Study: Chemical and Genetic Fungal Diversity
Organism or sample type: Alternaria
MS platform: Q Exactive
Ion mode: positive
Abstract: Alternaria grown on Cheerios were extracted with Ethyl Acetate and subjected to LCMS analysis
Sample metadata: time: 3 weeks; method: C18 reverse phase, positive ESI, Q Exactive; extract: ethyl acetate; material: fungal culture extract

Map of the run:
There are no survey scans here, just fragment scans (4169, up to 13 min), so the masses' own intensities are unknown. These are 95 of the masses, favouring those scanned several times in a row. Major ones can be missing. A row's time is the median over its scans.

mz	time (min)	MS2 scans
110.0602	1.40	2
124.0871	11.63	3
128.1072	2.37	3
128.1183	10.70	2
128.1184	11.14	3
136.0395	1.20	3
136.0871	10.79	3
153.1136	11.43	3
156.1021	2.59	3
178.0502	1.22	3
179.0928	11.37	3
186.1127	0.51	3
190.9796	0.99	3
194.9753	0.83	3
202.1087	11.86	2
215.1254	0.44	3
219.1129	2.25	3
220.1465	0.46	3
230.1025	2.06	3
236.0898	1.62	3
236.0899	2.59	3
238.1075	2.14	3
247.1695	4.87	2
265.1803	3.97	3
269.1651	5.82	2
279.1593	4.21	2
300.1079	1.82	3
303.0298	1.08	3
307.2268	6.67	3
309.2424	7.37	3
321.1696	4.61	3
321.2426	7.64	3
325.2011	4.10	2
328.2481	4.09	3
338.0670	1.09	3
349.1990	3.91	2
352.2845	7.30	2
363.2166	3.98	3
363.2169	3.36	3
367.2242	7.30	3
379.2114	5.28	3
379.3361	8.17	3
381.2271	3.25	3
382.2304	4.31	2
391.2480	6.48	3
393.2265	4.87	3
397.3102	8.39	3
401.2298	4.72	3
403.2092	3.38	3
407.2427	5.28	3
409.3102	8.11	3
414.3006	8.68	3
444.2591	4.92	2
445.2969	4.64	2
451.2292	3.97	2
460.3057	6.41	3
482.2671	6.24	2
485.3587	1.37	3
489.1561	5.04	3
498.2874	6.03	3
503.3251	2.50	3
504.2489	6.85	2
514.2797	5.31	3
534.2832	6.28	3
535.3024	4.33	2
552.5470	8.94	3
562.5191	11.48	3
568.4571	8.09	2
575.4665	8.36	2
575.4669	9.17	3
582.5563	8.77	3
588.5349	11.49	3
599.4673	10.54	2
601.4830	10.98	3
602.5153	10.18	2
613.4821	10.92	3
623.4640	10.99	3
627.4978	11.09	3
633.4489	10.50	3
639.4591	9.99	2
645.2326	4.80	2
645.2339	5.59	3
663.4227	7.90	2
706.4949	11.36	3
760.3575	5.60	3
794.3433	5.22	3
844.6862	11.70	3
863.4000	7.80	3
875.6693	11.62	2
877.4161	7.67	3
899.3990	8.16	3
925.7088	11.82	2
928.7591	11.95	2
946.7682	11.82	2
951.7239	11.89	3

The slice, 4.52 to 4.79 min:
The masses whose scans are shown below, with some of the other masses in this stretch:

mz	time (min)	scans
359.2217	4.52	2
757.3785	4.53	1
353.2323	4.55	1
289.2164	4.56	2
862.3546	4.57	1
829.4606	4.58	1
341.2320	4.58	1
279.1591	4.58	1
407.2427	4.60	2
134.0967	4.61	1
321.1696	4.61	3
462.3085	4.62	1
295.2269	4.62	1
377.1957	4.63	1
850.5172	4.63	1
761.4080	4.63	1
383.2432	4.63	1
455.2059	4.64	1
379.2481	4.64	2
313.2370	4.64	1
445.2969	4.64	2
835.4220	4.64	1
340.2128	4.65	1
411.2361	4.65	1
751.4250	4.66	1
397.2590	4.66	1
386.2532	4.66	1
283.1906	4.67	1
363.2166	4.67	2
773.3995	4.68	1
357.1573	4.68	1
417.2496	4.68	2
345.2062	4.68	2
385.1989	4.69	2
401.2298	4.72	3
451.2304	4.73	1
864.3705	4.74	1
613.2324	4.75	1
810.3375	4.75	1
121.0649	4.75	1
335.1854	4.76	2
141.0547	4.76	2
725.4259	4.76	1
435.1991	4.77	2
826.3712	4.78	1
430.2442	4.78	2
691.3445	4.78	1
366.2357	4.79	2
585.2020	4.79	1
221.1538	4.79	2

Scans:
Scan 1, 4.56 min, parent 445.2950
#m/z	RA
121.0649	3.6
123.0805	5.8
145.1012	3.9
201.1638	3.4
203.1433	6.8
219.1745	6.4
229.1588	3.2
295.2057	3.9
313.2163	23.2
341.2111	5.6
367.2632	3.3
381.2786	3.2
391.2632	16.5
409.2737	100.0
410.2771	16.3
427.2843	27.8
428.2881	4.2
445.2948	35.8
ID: Ion formula C27H41O5+; adduct and structure open. Estimated probability 1.00.
Peak formulas, by exact mass: 123.0805: C8H11O+ | 203.1433: C14H19O+ | 219.1745: C15H23O+ | 313.2163: C21H29O2+ | 341.2111: C22H29O3+ | 391.2632: C27H35O2+ (3 H2O lost) | 409.2737: C27H37O3+ (2 H2O lost) | 427.2843: C27H39O4+ (H2O lost) | 445.2948: C27H41O5+ precursor

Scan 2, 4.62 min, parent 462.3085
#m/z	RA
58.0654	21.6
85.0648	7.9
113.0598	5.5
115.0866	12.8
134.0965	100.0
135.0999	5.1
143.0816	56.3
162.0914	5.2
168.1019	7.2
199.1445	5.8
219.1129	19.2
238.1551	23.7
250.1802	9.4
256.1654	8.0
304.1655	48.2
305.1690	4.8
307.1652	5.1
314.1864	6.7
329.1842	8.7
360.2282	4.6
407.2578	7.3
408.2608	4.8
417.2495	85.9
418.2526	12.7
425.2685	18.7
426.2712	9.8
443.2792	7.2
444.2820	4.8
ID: Low-mass fragments fit 143.0816 C6H11N2O2+, 134.0965 C9H12N+, 115.0866 C5H11N2O+, 113.0598 C6H9O2+, 85.0648 C5H9O+, 58.0654 C3H8N+.

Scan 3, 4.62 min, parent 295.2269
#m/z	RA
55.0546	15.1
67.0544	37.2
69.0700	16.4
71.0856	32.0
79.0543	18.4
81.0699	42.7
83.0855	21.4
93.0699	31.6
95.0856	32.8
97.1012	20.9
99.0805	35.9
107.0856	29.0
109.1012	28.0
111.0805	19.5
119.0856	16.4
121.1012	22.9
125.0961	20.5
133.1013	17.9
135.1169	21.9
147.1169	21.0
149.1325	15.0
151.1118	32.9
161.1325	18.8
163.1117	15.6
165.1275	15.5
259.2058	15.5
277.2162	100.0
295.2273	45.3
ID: Ion formula C18H31O3+; adduct and structure open. Estimated probability 1.00.
Peak formulas, by exact mass: 55.0546: C4H7+ | 67.0544: C5H7+ | 69.0700: C5H9+ | 71.0856: C5H11+ | 79.0543: C6H7+ | 81.0699: C6H9+ | 83.0855: C6H11+ | 93.0699: C7H9+ | 95.0856: C7H11+ | 97.1012: C7H13+ | 99.0805: C6H11O+ | 107.0856: C8H11+ | 109.1012: C8H13+ | 111.0805: C7H11O+ | 119.0856: C9H11+ | 125.0961: C8H13O+ | 133.1013: C10H13+ | 135.1169: C10H15+ | 147.1169: C11H15+ | 149.1325: C11H17+ | 151.1118: C10H15O+ | 161.1325: C12H17+ | 163.1117: C11H15O+ | 165.1275: C11H17O+ | 259.2058: C18H27O+ (2 H2O lost) | 277.2162: C18H29O2+ (H2O lost) | 295.2273: C18H31O3+ precursor

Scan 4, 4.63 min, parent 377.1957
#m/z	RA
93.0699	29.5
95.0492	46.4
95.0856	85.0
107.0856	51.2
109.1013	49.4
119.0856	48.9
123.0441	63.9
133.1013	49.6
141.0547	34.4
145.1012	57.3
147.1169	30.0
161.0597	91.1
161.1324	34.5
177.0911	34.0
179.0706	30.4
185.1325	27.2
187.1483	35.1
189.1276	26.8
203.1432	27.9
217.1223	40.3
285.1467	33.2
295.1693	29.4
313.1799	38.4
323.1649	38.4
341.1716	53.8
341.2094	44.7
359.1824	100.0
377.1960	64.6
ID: Ion C21H29O6+, likely [M+H]+ of C21H28O6; structure open. Estimated probability 0.80.
Peak formulas, by exact mass: 93.0699: C7H9+ | 95.0492: C6H7O+ | 95.0856: C7H11+ | 107.0856: C8H11+ | 109.1013: C8H13+ | 119.0856: C9H11+ | 123.0441: C7H7O2+ | 133.1013: C10H13+ | 141.0547: C7H9O3+ | 145.1012: C11H13+ | 147.1169: C11H15+ | 161.0597: C10H9O2+ | 161.1324: C12H17+ | 177.0911: C11H13O2+ | 179.0706: C10H11O3+ | 185.1325: C14H17+ | 187.1483: C14H19+ | 189.1276: C13H17O+ | 203.1432: C14H19O+ | 217.1223: C14H17O2+ | 295.1693: C20H23O2+ | 313.1799: C20H25O3+ (CH2O2 + H2O lost) | 323.1649: C21H23O3+ (3 H2O lost) | 377.1960: C21H29O6+ precursor

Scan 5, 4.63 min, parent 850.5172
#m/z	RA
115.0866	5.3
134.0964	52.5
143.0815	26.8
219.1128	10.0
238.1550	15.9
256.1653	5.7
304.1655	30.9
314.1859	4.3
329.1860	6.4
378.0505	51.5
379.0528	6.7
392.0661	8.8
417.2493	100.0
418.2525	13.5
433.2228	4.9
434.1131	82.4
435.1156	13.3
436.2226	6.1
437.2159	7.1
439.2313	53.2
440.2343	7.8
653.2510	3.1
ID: Ion C44H68N9O8+, likely [2M+NH4]+ of C22H32N4O4; structure open. This ion alone may not settle the call. Estimated probability 0.70.
Peak formulas, by exact mass: 115.0866: C5H11N2O+ | 134.0964: C9H12N+ | 143.0815: C6H11N2O2+ | 219.1128: C12H15N2O2+ | 238.1550: C12H20N3O2+ | 256.1653: C12H22N3O3+ | 304.1655: C16H22N3O3+ | 314.1859: C18H24N3O2+ | 329.1860: C19H25N2O3+ | 434.1131: C26H16N3O4+ | 436.2226: C25H30N3O4+ | 439.2313: C19H31N6O6+

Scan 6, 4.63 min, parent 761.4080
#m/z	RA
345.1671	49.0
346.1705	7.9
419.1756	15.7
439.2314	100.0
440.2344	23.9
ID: [M+Na]+ of C39H62O13; a weak lead is CC1OC(OC2C(OC3CCC4(C)C(=CCC5C4CCC4(C)C5CC5OC6(CCC(CO)CO6)C(C)C54)C3)OC(CO)C(O)C2O)C(O)C(O)C1O or something close to it. This ion alone may not settle the call. Estimated probability 0.51.
Peak formulas, by exact mass: 345.1671: C18H26NaO5+ | 419.1756: C15H31O13+

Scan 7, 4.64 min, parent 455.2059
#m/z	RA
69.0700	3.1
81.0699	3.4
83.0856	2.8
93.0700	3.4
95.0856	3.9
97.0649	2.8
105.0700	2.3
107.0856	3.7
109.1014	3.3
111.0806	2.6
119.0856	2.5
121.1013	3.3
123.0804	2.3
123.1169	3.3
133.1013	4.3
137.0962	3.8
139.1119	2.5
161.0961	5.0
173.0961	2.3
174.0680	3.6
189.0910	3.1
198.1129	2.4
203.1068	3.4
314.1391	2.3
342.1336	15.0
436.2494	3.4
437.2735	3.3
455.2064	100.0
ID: Ion C22H32KN4O4+, likely [M+K]+ of C22H32N4O4; structure open. This ion alone may not settle the call. Estimated probability 0.71.
Peak formulas, by exact mass: 69.0700: C5H9+ | 81.0699: C6H9+ | 83.0856: C6H11+ | 93.0700: C7H9+ | 95.0856: C7H11+ | 97.0649: C6H9O+ | 105.0700: C8H9+ | 107.0856: C8H11+ | 109.1014: C8H13+ | 111.0806: C7H11O+ | 119.0856: C9H11+ | 123.0804: C8H11O+ | 123.1169: C9H15+ | 133.1013: C10H13+ | 137.0962: C9H13O+ | 139.1119: C9H15O+ | 161.0961: C11H13O+ | 173.0961: C12H13O+ | 174.0680: C9H13KN+ | 189.0910: C12H13O2+ | 198.1129: C10H16NO3+ | 203.1068: C13H15O2+ | 314.1391: C18H20NO4+ | 342.1336: C17H23KN2O3+• | 455.2064: C22H32KN4O4+ precursor

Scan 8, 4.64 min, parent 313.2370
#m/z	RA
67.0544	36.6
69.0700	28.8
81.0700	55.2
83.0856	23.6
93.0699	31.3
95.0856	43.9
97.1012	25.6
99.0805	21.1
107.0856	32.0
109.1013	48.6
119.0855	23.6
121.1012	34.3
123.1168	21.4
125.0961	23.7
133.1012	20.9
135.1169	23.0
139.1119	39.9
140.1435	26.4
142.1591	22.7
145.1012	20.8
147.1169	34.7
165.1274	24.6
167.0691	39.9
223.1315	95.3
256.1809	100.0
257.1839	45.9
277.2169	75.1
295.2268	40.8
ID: Ion formula C18H33O4+; adduct and structure open. Estimated probability 0.96.
Peak formulas, by exact mass: 67.0544: C5H7+ | 69.0700: C5H9+ | 81.0700: C6H9+ | 83.0856: C6H11+ | 93.0699: C7H9+ | 95.0856: C7H11+ | 97.1012: C7H13+ | 99.0805: C6H11O+ | 107.0856: C8H11+ | 109.1013: C8H13+ | 119.0855: C9H11+ | 123.1168: C9H15+ | 125.0961: C8H13O+ | 133.1012: C10H13+ | 135.1169: C10H15+ | 139.1119: C9H15O+ | 145.1012: C11H13+ | 147.1169: C11H15+ | 165.1274: C11H17O+ | 277.2169: C18H29O2+ (2 H2O lost) | 295.2268: C18H31O3+ (H2O lost)

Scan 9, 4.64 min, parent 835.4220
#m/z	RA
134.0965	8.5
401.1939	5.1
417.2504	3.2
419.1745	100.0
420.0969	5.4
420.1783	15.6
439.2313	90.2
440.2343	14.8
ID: Best ion formula, uncertain: C30H60N12NaO14+. This ion alone may not settle the call. Estimated probability 0.56.
Peak formulas, by exact mass: 134.0965: C9H12N+

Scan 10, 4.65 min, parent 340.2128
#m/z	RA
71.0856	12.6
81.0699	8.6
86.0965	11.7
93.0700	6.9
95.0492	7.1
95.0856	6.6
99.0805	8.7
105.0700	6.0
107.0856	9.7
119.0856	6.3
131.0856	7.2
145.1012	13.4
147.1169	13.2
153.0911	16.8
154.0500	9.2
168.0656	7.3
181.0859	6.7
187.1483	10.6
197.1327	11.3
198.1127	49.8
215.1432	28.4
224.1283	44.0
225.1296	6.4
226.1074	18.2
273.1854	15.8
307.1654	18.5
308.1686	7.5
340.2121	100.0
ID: Ion C18H30NO5+, likely [M+H]+ of C18H29NO5; structure open. Estimated probability 0.81.
Peak formulas, by exact mass: 71.0856: C5H11+ | 81.0699: C6H9+ | 86.0965: C5H12N+ | 93.0700: C7H9+ | 95.0492: C6H7O+ | 95.0856: C7H11+ | 99.0805: C6H11O+ | 105.0700: C8H9+ | 107.0856: C8H11+ | 119.0856: C9H11+ | 131.0856: C10H11+ | 145.1012: C11H13+ | 147.1169: C11H15+ | 153.0911: C9H13O2+ | 154.0500: C7H8NO3+ | 168.0656: C8H10NO3+ | 181.0859: C10H13O3+ | 187.1483: C14H19+ | 197.1327: C15H17+ | 198.1127: C10H16NO3+ | 215.1432: C15H19O+ | 224.1283: C12H18NO3+ | 226.1074: C11H16NO4+ | 340.2121: C18H30NO5+ precursor

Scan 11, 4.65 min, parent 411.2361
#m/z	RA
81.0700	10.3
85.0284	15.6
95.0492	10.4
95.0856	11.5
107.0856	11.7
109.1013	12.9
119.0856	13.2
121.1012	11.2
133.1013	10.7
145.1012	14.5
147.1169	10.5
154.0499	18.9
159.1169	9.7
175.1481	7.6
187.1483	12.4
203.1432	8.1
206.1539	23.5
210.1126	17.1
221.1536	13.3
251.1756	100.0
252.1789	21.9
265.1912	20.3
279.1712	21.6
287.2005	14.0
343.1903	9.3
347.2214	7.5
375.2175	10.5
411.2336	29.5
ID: Ion formula C22H35O7+; adduct and structure open. A better scan would help confirm this.

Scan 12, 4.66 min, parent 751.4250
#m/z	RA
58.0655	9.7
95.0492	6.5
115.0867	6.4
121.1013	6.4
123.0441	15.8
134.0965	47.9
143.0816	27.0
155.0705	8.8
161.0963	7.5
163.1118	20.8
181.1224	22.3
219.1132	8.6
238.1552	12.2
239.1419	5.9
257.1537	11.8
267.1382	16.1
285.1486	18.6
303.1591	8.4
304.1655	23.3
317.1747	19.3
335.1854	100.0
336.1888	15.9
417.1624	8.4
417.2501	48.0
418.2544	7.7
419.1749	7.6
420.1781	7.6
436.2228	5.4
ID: Low-mass fragments fit 163.1118 C11H15O+, 155.0705 C8H11O3+, 143.0816 C6H11N2O2+, 134.0965 C9H12N+, 123.0441 C7H7O2+, 115.0867 C5H11N2O+, 95.0492 C6H7O+, 58.0655 C3H8N+.

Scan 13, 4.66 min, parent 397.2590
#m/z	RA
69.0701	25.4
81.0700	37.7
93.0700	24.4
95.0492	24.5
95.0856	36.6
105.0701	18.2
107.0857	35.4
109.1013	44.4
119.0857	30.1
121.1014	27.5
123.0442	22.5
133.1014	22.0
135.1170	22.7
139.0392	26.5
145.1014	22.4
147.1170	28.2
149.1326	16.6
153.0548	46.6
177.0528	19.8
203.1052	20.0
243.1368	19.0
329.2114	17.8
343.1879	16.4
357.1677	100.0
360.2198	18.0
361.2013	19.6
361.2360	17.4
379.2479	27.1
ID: Ion C22H37O6+, likely [M+H]+ of C22H36O6; structure open. Estimated probability 0.81. Class: Prenol lipids.
Peak formulas, by exact mass: 69.0701: C5H9+ | 81.0700: C6H9+ | 93.0700: C7H9+ | 95.0492: C6H7O+ | 95.0856: C7H11+ | 105.0701: C8H9+ | 107.0857: C8H11+ | 109.1013: C8H13+ | 119.0857: C9H11+ | 123.0442: C7H7O2+ | 133.1014: C10H13+ | 135.1170: C10H15+ | 139.0392: C7H7O3+ | 145.1014: C11H13+ | 147.1170: C11H15+ | 149.1326: C11H17+ | 153.0548: C8H9O3+ | 329.2114: C21H29O3+ | 379.2479: C22H35O5+ (H2O lost)
Chance of each structure for C22H36O6 [M+H]+: COC1CC(O)C(=O)C(CC=C(C)CCC=C(C)CCC(O)C(C)(C)O)=C1O (in silico) (0.18) | other (0.82)

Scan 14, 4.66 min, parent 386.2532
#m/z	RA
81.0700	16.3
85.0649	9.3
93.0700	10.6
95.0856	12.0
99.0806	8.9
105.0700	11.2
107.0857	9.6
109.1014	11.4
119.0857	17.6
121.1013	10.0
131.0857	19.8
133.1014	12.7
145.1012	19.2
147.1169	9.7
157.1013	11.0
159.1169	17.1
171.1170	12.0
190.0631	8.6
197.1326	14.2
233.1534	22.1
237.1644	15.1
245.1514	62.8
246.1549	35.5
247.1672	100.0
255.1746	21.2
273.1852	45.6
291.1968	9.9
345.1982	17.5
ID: Ion C20H36NO6+, likely [M+NH4]+ of C20H32O6; structure open. Estimated probability 0.97.
Peak formulas, by exact mass: 81.0700: C6H9+ | 85.0649: C5H9O+ | 93.0700: C7H9+ | 95.0856: C7H11+ | 99.0806: C6H11O+ | 105.0700: C8H9+ | 107.0857: C8H11+ | 109.1014: C8H13+ | 119.0857: C9H11+ | 131.0857: C10H11+ | 133.1014: C10H13+ | 145.1012: C11H13+ | 147.1169: C11H15+ | 157.1013: C12H13+ | 159.1169: C12H15+ | 171.1170: C13H15+ | 197.1326: C15H17+ | 237.1644: C18H21+ | 255.1746: C18H23O+ | 273.1852: C18H25O2+

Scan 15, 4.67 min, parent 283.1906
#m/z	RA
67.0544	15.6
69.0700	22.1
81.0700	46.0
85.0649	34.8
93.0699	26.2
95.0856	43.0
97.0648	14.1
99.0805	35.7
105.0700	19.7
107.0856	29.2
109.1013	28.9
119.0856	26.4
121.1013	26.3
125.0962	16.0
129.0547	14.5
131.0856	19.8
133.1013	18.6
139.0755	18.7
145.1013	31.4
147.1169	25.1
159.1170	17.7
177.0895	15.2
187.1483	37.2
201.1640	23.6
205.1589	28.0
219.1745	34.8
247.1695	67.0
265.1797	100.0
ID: Ion C16H27O4+, likely [M+H]+ of C16H26O4; structure open. Estimated probability 0.90.
Peak formulas, by exact mass: 67.0544: C5H7+ | 69.0700: C5H9+ | 81.0700: C6H9+ | 85.0649: C5H9O+ | 93.0699: C7H9+ | 95.0856: C7H11+ | 97.0648: C6H9O+ | 99.0805: C6H11O+ | 105.0700: C8H9+ | 107.0856: C8H11+ | 109.1013: C8H13+ | 119.0856: C9H11+ | 125.0962: C8H13O+ | 129.0547: C6H9O3+ | 131.0856: C10H11+ | 133.1013: C10H13+ | 139.0755: C8H11O2+ | 145.1013: C11H13+ | 147.1169: C11H15+ | 187.1483: C14H19+ | 201.1640: C15H21+ | 205.1589: C14H21O+ (C2H6O3 lost) | 219.1745: C15H23O+ (CH2O2 + H2O lost) | 247.1695: C16H23O2+ (2 H2O lost) | 265.1797: C16H25O3+ (H2O lost)

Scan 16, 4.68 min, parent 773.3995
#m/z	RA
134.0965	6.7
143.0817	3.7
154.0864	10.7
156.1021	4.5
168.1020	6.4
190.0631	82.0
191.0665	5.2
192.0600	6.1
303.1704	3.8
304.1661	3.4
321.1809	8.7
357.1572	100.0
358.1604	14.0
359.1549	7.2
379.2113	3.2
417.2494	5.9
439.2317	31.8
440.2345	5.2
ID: Low-mass fragments fit 154.0864 C8H12NO2+, 134.0965 C9H12N+.

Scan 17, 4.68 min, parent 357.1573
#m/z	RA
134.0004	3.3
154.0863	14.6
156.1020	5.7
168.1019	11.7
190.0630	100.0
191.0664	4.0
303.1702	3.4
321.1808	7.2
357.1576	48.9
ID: Low-mass fragments fit 156.1020 C8H14NO2+, 154.0863 C8H12NO2+. Ranked ion formulas (unconfirmed): C16H26N2O5P+, score 0.34.

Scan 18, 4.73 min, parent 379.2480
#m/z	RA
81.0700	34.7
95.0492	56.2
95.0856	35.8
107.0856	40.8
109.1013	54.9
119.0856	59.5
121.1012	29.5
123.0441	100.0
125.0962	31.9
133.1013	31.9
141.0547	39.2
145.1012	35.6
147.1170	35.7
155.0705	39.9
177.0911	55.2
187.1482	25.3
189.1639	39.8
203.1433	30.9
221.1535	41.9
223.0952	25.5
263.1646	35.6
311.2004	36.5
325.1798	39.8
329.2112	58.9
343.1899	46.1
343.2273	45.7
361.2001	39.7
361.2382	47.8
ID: Elutes with scan 13, and together they fit one molecule, C22H36O6, as [M+H]+ there and [M+H-H2O]+ here. The ion is then C22H35O5+.
Peak formulas, by exact mass: 81.0700: C6H9+ | 95.0492: C6H7O+ | 95.0856: C7H11+ | 107.0856: C8H11+ | 109.1013: C8H13+ | 119.0856: C9H11+ | 123.0441: C7H7O2+ | 125.0962: C8H13O+ | 133.1013: C10H13+ | 141.0547: C7H9O3+ | 145.1012: C11H13+ | 147.1170: C11H15+ | 155.0705: C8H11O3+ | 177.0911: C11H13O2+ | 187.1482: C14H19+ | 189.1639: C14H21+ | 203.1433: C14H19O+ | 221.1535: C14H21O2+ | 263.1646: C16H23O3+ | 311.2004: C21H27O2+ | 329.2112: C21H29O3+ | 343.2273: C22H31O3+ (2 H2O lost) | 361.2382: C22H33O4+ (H2O lost)

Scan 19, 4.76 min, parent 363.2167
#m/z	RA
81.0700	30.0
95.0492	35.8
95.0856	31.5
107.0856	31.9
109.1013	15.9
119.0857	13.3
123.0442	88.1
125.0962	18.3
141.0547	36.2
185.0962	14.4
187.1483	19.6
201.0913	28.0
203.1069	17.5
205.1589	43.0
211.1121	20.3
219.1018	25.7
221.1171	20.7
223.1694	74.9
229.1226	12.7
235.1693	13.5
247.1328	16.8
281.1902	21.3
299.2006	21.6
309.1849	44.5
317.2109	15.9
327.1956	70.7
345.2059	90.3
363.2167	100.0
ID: Ion formula C21H31O5+; adduct and structure open. Estimated probability 1.00.
Peak formulas, by exact mass: 81.0700: C6H9+ | 95.0492: C6H7O+ | 95.0856: C7H11+ | 107.0856: C8H11+ | 109.1013: C8H13+ | 119.0857: C9H11+ | 123.0442: C7H7O2+ | 125.0962: C8H13O+ | 141.0547: C7H9O3+ | 185.0962: C13H13O+ | 187.1483: C14H19+ | 201.0913: C13H13O2+ | 203.1069: C13H15O2+ | 205.1589: C14H21O+ | 219.1018: C13H15O3+ | 221.1171: C13H17O3+ | 223.1694: C14H23O2+ | 229.1226: C15H17O2+ | 235.1693: C15H23O2+ | 247.1328: C15H19O3+ | 281.1902: C20H25O+ | 299.2006: C20H27O2+ (CH2O2 + H2O lost) | 309.1849: C21H25O2+ (3 H2O lost) | 317.2109: C20H29O3+ (CH2O2 lost) | 327.1956: C21H27O3+ (2 H2O lost) | 345.2059: C21H29O4+ (H2O lost) | 363.2167: C21H31O5+ precursor

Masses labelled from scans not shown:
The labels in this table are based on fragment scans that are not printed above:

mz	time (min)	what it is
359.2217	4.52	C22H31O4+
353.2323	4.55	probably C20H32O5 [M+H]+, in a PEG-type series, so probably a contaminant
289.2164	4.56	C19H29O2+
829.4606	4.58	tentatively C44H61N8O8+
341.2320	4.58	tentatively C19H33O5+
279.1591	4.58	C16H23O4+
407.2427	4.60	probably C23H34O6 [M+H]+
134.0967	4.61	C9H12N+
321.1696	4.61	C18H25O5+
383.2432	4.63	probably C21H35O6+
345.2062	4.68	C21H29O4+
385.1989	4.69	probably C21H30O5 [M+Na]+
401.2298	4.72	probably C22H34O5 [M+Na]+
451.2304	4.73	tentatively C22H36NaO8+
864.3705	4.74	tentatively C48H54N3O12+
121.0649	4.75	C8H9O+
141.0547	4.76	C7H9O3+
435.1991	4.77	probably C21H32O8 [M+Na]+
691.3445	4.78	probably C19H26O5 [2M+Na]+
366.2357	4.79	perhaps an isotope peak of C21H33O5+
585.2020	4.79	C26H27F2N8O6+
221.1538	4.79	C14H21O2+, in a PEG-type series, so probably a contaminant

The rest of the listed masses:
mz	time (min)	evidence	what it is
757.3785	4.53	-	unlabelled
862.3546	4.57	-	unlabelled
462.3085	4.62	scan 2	unlabelled
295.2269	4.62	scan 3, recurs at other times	C18H31O3+ (perhaps background, or a peak's tail)
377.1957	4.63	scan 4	probably C21H28O6 [M+H]+
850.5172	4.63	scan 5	probably C22H32N4O4 [2M+NH4]+
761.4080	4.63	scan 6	tentatively CC1OC(OC2C(OC3CCC4(C)C(=CCC5C4CCC4(C)C5CC5OC6(CCC(CO)CO6)C(C)C54)C3)OC(CO)C(O)C2O)C(O)C(O)C1O or an isomer, C39H62O13 [M+Na]+
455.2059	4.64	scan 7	probably C22H32N4O4 [M+K]+
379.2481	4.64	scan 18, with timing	probably [M+H-H2O]+ of the molecule that gives 397.2590 (C22H36O6), in a PEG-type series, so probably a contaminant
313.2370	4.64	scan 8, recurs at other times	C18H33O4+ (perhaps background, or a peak's tail)
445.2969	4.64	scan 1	C27H41O5+
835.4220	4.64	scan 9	tentatively C30H60N12NaO14+
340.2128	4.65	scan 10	probably C18H29NO5 [M+H]+
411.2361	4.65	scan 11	probably C22H35O7+
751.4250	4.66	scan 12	unlabelled
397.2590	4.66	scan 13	probably C22H36O6 [M+H]+, in a PEG-type series, so probably a contaminant
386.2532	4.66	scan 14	probably C20H32O6 [M+NH4]+
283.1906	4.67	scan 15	probably C16H26O4 [M+H]+
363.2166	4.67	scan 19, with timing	probably [M+H]+ of the molecule that gives 385.1989 (C21H30O5)
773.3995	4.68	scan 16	unlabelled
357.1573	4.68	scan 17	unlabelled
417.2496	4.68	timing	probably [M+H]+ of the molecule that gives 455.2059 (C22H32N4O4)
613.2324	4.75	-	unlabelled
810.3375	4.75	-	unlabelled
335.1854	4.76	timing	probably [M+H]+ of the molecule that gives 691.3445 (C19H26O5)
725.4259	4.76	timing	probably [2M+H]+ of the molecule that gives 385.1989 (C21H30O5)
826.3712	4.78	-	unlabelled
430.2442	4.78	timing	probably [M+NH4]+ of the molecule that gives 435.1991 (C21H32O8)

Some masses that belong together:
- At 4.64 min, 2 masses probably come from one molecule, C22H32N4O4: 455.2059 [M+K]+ and 417.2496 [M+H]+.
- At 4.66 min, 2 masses probably come from one molecule, C22H36O6, in a PEG-type series, so probably a contaminant: 397.2590 [M+H]+ and 379.2481 [M+H-H2O]+.
- At 4.69 min, 3 masses probably come from one molecule, C21H30O5: 385.1989 [M+Na]+, 363.2166 [M+H]+ and 725.4259 [2M+H]+.
- At 4.77 min, 2 masses probably come from one molecule, C21H32O8: 435.1991 [M+Na]+ and 430.2442 [M+NH4]+.
- At 4.78 min, 2 masses probably come from one molecule, C19H26O5: 691.3445 [2M+Na]+ and 335.1854 [M+H]+.